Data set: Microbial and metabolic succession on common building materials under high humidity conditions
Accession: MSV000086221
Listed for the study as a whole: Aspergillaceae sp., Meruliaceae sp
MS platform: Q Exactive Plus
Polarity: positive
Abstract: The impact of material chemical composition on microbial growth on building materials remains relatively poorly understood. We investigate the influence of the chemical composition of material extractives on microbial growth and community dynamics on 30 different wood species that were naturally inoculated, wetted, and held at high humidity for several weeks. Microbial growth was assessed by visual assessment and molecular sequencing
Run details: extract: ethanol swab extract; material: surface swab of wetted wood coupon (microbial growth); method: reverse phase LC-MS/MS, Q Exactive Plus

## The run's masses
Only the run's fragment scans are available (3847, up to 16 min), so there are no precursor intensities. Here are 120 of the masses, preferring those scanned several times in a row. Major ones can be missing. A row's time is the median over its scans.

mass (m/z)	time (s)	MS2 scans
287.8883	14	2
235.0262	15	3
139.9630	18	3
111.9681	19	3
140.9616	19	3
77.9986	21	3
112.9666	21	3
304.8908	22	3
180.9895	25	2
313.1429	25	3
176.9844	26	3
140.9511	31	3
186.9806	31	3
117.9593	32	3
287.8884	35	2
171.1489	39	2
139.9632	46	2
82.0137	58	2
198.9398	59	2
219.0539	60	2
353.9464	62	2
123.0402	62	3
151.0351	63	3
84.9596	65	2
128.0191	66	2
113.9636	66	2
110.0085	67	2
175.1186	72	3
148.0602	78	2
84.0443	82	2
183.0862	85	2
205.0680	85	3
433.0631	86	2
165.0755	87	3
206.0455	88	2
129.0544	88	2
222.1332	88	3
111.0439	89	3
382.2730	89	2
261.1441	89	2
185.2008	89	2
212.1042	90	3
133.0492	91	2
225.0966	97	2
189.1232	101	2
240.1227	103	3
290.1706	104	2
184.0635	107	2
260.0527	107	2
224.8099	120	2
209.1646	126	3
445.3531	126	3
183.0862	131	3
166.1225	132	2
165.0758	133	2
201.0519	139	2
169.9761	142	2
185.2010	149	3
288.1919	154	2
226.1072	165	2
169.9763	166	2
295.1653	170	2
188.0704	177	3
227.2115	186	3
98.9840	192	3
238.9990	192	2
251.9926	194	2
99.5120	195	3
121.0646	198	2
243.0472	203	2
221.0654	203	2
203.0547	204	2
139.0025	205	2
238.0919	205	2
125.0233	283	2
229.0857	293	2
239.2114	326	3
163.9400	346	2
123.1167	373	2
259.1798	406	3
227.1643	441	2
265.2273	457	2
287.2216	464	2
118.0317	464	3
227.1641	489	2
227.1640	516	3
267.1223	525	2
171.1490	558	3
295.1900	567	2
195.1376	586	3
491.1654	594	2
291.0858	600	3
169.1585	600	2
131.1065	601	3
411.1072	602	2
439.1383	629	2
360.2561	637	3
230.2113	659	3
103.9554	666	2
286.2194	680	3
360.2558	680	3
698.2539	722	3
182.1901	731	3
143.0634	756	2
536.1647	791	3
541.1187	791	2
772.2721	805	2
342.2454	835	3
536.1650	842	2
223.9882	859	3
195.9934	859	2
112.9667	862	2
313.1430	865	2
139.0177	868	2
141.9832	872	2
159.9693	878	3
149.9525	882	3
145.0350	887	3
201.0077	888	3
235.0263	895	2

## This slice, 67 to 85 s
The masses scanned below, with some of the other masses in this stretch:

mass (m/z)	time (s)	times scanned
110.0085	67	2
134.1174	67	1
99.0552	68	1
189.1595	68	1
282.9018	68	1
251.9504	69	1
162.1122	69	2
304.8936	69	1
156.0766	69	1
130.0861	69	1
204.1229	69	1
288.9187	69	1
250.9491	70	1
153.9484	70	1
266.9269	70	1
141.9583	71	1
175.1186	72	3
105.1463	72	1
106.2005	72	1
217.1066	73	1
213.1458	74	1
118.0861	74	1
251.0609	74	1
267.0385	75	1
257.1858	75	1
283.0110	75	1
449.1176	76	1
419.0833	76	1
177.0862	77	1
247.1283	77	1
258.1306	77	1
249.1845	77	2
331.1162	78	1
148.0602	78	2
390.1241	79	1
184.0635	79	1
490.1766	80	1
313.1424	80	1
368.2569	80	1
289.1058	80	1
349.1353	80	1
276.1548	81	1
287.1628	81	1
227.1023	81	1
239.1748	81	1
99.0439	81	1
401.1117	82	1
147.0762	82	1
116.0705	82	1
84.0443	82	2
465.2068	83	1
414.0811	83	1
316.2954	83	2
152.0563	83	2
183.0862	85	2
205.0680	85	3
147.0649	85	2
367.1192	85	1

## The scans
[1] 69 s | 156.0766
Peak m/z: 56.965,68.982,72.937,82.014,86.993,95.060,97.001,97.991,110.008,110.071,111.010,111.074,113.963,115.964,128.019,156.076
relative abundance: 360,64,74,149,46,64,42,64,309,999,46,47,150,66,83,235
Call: Ion C6H10N3O2+, likely [M+H]+ of C6H9N3O2; structure open.
Assigned peaks: m/z 95.060 C5H7N2+ (loss of CH3NO2); m/z 110.071 C5H8N3+ (loss of CH2O2); m/z 156.076 C6H10N3O2+ precursor
Possible structures for C6H9N3O2 [M+H]+ (probability): histidine, NC(Cc1c[nH]cn1)C(=O)O, p=35%; Cc1ncc(N)n1CC(=O)O (in silico), p=6%; 3-Imidazolyl-alanine, NC(Cc1ncc[nH]1)C(=O)O, p=4%; none of these, p=55%

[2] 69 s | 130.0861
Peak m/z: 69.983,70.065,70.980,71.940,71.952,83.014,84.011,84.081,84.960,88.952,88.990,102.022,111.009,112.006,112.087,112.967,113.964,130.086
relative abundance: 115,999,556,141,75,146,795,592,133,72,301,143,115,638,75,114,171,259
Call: Composition C6H12NO2+; not identified further. May be an in-source fragment. Much of the strong signal is not assigned to this ion.

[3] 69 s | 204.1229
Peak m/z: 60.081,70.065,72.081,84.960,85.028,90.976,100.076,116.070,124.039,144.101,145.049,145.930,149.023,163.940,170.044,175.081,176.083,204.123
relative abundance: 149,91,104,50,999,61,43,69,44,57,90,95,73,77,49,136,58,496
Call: Composition C9H18NO4+; not identified further.
Assigned peaks: m/z 60.081 C3H10N+; m/z 70.065 C4H8N+; m/z 72.081 C4H10N+; m/z 85.028 C4H5O2+; m/z 100.076 C5H10NO+; m/z 116.070 C5H10NO2+ (loss of C4H8O2); m/z 124.039 C6H6NO2+; m/z 144.101 C7H14NO2+ (loss of C2H4O2); m/z 145.049 C6H9O4+ (loss of C3H9N); m/z 204.123 C9H18NO4+ precursor

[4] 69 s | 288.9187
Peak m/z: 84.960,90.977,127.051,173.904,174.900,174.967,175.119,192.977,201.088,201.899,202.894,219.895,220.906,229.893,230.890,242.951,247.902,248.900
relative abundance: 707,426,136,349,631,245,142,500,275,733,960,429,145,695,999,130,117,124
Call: Reads as inorganic or metal-containing ion.

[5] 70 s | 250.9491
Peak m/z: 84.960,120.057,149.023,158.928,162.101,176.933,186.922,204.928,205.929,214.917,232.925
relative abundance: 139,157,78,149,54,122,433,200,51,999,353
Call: Reads as inorganic or metal-containing ion.

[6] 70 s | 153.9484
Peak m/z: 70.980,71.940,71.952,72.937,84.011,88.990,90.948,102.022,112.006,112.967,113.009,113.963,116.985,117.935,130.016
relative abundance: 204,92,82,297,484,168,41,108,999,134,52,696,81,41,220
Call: Reads as inorganic or metal-containing ion. A better scan would help confirm this.

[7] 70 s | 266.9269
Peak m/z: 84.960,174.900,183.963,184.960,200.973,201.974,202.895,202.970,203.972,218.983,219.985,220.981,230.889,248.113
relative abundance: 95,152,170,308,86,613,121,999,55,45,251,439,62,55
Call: Reads as inorganic or metal-containing ion.

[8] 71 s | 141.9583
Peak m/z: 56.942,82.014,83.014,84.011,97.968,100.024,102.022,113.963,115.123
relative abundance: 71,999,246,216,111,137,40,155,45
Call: Probably not a sample metabolite as such: iron adduct ion, FeC3H4NO2+. A better scan would help confirm this.

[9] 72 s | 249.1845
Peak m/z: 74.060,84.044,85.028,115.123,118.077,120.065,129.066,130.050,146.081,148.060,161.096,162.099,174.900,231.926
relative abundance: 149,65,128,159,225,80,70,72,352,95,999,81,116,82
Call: Ion formula probably C16H25O2+.
Assigned peaks: m/z 85.028 C4H5O2+; m/z 118.077 C9H10+•; m/z 161.096 C11H13O+ (loss of C5H12O)

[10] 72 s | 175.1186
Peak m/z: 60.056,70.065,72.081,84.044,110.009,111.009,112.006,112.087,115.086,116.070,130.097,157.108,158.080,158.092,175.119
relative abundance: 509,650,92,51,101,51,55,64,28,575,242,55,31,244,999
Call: Putatively Arginine (C6H14N4O2, [M+H]+): N(CCCC(N)C(=O)O)C(=N)N.
Assigned peaks: m/z 70.065 C4H8N+; m/z 72.081 C4H10N+; m/z 112.087 C5H10N3+ (loss of CH5NO2); m/z 115.086 C5H11N2O+ (loss of CH4N2O); m/z 116.070 C5H10NO2+ (loss of CH5N3); m/z 130.097 C5H12N3O+ (loss of CH3NO); m/z 157.108 C6H13N4O+ (loss of H2O); m/z 158.092 C6H12N3O2+ (loss of NH3); m/z 175.119 C6H15N4O2+ precursor

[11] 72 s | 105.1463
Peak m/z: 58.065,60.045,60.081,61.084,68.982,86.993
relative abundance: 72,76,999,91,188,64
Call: Formula: undetermined. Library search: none.

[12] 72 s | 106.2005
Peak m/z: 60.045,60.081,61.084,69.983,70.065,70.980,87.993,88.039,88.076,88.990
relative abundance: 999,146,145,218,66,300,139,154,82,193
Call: Formula: undetermined. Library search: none.

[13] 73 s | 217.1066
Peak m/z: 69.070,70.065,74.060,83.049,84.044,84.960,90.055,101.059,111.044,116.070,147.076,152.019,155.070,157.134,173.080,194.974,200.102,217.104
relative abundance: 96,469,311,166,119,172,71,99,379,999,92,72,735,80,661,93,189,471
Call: Fragments with one fitting formula: 155.070 C8H11O3+, 147.076 C5H11N2O3+, 111.044 C6H7O2+, 101.059 C5H9O2+, 84.044 C4H6NO+, 83.049 C5H7O+, 74.060 C3H8NO+, 70.065 C4H8N+, 69.070 C5H9+. Formula: undetermined. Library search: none.

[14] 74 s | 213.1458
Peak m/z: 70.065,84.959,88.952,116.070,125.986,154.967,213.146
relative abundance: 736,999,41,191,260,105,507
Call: Reads as inorganic or metal-containing ion. A better scan would help confirm this.

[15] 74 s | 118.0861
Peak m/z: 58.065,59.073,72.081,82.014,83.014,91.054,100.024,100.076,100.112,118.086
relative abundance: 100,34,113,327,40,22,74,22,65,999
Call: Composition C5H12NO2+; not identified further.

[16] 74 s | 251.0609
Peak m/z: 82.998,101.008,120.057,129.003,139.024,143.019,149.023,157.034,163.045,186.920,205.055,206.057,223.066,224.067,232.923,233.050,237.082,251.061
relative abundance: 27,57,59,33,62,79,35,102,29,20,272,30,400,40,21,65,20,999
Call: Mass differences fit H2O to 233.050, CO to 223.066, CH2O2 to 205.055. Formula: undetermined. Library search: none.

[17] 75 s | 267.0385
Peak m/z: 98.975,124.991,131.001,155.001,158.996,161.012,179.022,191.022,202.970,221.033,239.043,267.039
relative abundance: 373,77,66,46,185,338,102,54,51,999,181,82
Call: Probably not a sample metabolite as such: calcium adduct ion, CaC7H15O8+.

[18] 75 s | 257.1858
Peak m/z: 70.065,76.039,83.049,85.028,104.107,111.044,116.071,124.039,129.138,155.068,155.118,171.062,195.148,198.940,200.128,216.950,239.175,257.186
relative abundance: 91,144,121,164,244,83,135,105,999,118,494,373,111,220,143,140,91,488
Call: Ion C13H25N2O3+, likely [M+H]+ of C13H24N2O3; structure open.
Assigned peaks: m/z 70.065 C4H8N+; m/z 76.039 C2H6NO2+; m/z 83.049 C5H7O+; m/z 85.028 C4H5O2+; m/z 104.107 C5H14NO+; m/z 111.044 C6H7O2+; m/z 116.071 C5H10NO2+; m/z 124.039 C6H6NO2+; m/z 129.138 C7H17N2+; m/z 155.118 C8H15N2O+; m/z 195.148 C11H19N2O+ (loss of C2H6O2); m/z 200.128 C10H18NO3+ (loss of C3H7N); m/z 239.175 C13H23N2O2+ (loss of H2O); m/z 257.186 C13H25N2O3+ precursor

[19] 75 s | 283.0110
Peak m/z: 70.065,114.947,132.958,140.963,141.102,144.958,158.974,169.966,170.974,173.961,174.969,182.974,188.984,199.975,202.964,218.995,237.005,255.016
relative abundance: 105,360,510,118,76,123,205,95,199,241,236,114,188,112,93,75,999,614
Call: Reads as inorganic or metal-containing ion.

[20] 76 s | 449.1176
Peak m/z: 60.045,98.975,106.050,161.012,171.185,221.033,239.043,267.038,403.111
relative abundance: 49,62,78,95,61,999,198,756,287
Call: Mass differences fit CH2O2 to 403.111. Fragments with one fitting formula: 171.185 C10H23N2+, 106.050 C3H8NO3+. Formula: undetermined. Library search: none.

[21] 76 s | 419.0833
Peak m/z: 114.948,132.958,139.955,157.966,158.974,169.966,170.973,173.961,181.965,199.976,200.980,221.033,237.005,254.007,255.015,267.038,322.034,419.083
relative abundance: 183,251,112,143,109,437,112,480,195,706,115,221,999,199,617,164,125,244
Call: Probably not a sample metabolite as such: iron adduct ion, FeC12H27O12+. A better scan would help confirm this.

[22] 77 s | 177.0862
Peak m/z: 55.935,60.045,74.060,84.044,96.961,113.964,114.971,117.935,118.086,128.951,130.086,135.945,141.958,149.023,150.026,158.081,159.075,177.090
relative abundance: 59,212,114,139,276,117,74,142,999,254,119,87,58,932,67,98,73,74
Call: Ion formula probably C6H13N2O4+. This spectrum alone may not be enough to confirm it. Much of the strong signal is not assigned to this ion.

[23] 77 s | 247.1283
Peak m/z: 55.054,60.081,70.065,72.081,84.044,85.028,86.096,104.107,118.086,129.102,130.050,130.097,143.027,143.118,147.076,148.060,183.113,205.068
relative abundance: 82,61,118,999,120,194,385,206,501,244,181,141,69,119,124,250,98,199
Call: Ion C10H19N2O5+, likely [M+H]+ of C10H18N2O5; structure open. Likely class: Carboxylic acids and derivatives.
Assigned peaks: m/z 55.054 C4H7+; m/z 60.081 C3H10N+; m/z 70.065 C4H8N+; m/z 72.081 C4H10N+; m/z 84.044 C4H6NO+; m/z 85.028 C4H5O2+; m/z 86.096 C5H12N+; m/z 104.107 C5H14NO+; m/z 118.086 C5H12NO2+; m/z 129.102 C6H13N2O+; m/z 130.050 C5H8NO3+; m/z 143.118 C7H15N2O+; m/z 147.076 C5H11N2O3+; m/z 148.060 C5H10NO4+ (loss of C5H9NO); m/z 183.113 C9H15N2O2+ (loss of CH2O2 + H2O)

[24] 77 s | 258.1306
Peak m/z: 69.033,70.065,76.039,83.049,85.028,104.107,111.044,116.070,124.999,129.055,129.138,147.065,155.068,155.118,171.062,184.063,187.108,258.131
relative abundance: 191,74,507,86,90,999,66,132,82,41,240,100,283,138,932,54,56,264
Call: Fragments with one fitting formula: 155.118 C8H15N2O+, 116.070 C5H10NO2+, 104.107 C5H14NO+, 76.039 C2H6NO2+, 70.065 C4H8N+. Formula: undetermined. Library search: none.

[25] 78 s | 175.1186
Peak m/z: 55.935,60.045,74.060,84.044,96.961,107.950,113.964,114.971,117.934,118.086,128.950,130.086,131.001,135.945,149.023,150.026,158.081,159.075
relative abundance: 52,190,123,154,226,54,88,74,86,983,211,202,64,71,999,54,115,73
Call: Ion formula probably C6H15N4O2+.

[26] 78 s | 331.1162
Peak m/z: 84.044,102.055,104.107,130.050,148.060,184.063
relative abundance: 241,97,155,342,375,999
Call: Fragments with one fitting formula: 148.060 C5H10NO4+, 130.050 C5H8NO3+, 104.107 C5H14NO+, 102.055 C4H8NO2+, 84.044 C4H6NO+. Candidate ion formulas, none certain: C13H20ClN4O4+, score 0.11. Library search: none.

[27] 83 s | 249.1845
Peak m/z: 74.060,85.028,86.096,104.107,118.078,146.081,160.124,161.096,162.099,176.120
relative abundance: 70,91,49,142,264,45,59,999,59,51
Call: Ion C16H25O2+, likely [M+H]+ of C16H24O2; structure open.
Assigned peaks: m/z 85.028 C4H5O2+; m/z 118.078 C9H10+•; m/z 161.096 C11H13O+ (loss of C5H12O)

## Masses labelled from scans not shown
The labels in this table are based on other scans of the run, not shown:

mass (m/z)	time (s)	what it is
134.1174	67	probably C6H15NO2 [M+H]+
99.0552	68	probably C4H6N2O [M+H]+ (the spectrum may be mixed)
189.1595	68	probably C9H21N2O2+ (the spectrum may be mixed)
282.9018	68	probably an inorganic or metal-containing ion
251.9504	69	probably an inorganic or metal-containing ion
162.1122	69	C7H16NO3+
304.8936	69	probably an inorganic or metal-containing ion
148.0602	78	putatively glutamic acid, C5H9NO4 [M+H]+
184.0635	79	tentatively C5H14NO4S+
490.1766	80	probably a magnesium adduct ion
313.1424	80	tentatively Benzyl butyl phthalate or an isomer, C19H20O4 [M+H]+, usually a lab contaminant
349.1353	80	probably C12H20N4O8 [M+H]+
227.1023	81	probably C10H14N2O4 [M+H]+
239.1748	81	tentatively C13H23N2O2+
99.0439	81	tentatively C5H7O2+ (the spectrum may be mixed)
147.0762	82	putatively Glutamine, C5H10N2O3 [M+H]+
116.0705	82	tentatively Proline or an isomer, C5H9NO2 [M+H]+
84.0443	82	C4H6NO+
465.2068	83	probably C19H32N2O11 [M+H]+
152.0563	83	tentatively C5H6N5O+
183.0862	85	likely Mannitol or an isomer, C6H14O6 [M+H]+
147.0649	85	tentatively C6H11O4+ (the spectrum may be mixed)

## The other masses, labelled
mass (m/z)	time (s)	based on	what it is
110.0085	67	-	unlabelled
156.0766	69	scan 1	probably C6H9N3O2 [M+H]+
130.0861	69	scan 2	probably C6H12NO2+ (the spectrum may be mixed)
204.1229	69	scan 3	C9H18NO4+
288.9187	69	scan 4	probably an inorganic or metal-containing ion
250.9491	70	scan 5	probably an inorganic or metal-containing ion
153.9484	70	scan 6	probably an inorganic or metal-containing ion
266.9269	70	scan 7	probably an inorganic or metal-containing ion
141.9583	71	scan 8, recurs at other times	probably an iron adduct ion (perhaps background, or a peak's tail)
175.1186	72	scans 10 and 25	putatively Arginine, C6H14N4O2 [M+H]+
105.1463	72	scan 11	unlabelled
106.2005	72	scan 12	unlabelled
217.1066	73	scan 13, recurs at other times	unlabelled (perhaps background, or a peak's tail)
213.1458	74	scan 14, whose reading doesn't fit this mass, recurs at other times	unlabelled (perhaps background, or a peak's tail)
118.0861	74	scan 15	probably C5H12NO2+
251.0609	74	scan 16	unlabelled
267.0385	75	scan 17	probably a calcium adduct ion
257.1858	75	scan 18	probably C13H24N2O3 [M+H]+
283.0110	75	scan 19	probably an inorganic or metal-containing ion
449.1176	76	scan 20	unlabelled
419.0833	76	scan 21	probably an iron adduct ion
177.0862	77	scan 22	tentatively C6H13N2O4+ (the spectrum may be mixed)
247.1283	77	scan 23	probably C10H18N2O5 [M+H]+
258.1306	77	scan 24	unlabelled
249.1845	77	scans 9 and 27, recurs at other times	probably C16H24O2 [M+H]+ (perhaps background, or a peak's tail)
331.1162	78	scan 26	unlabelled
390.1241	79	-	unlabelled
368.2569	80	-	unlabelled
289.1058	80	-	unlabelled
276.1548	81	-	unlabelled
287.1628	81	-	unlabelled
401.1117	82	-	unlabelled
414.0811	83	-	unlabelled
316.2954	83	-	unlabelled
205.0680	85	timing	probably [M+Na]+ of the molecule that gives 183.0862 (likely Mannitol or an isomer)
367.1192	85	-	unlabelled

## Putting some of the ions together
- At 85 s, 2 masses probably come from one molecule, likely Mannitol or an isomer (C6H14O6): 183.0862 [M+H]+ and 205.0680 [M+Na]+.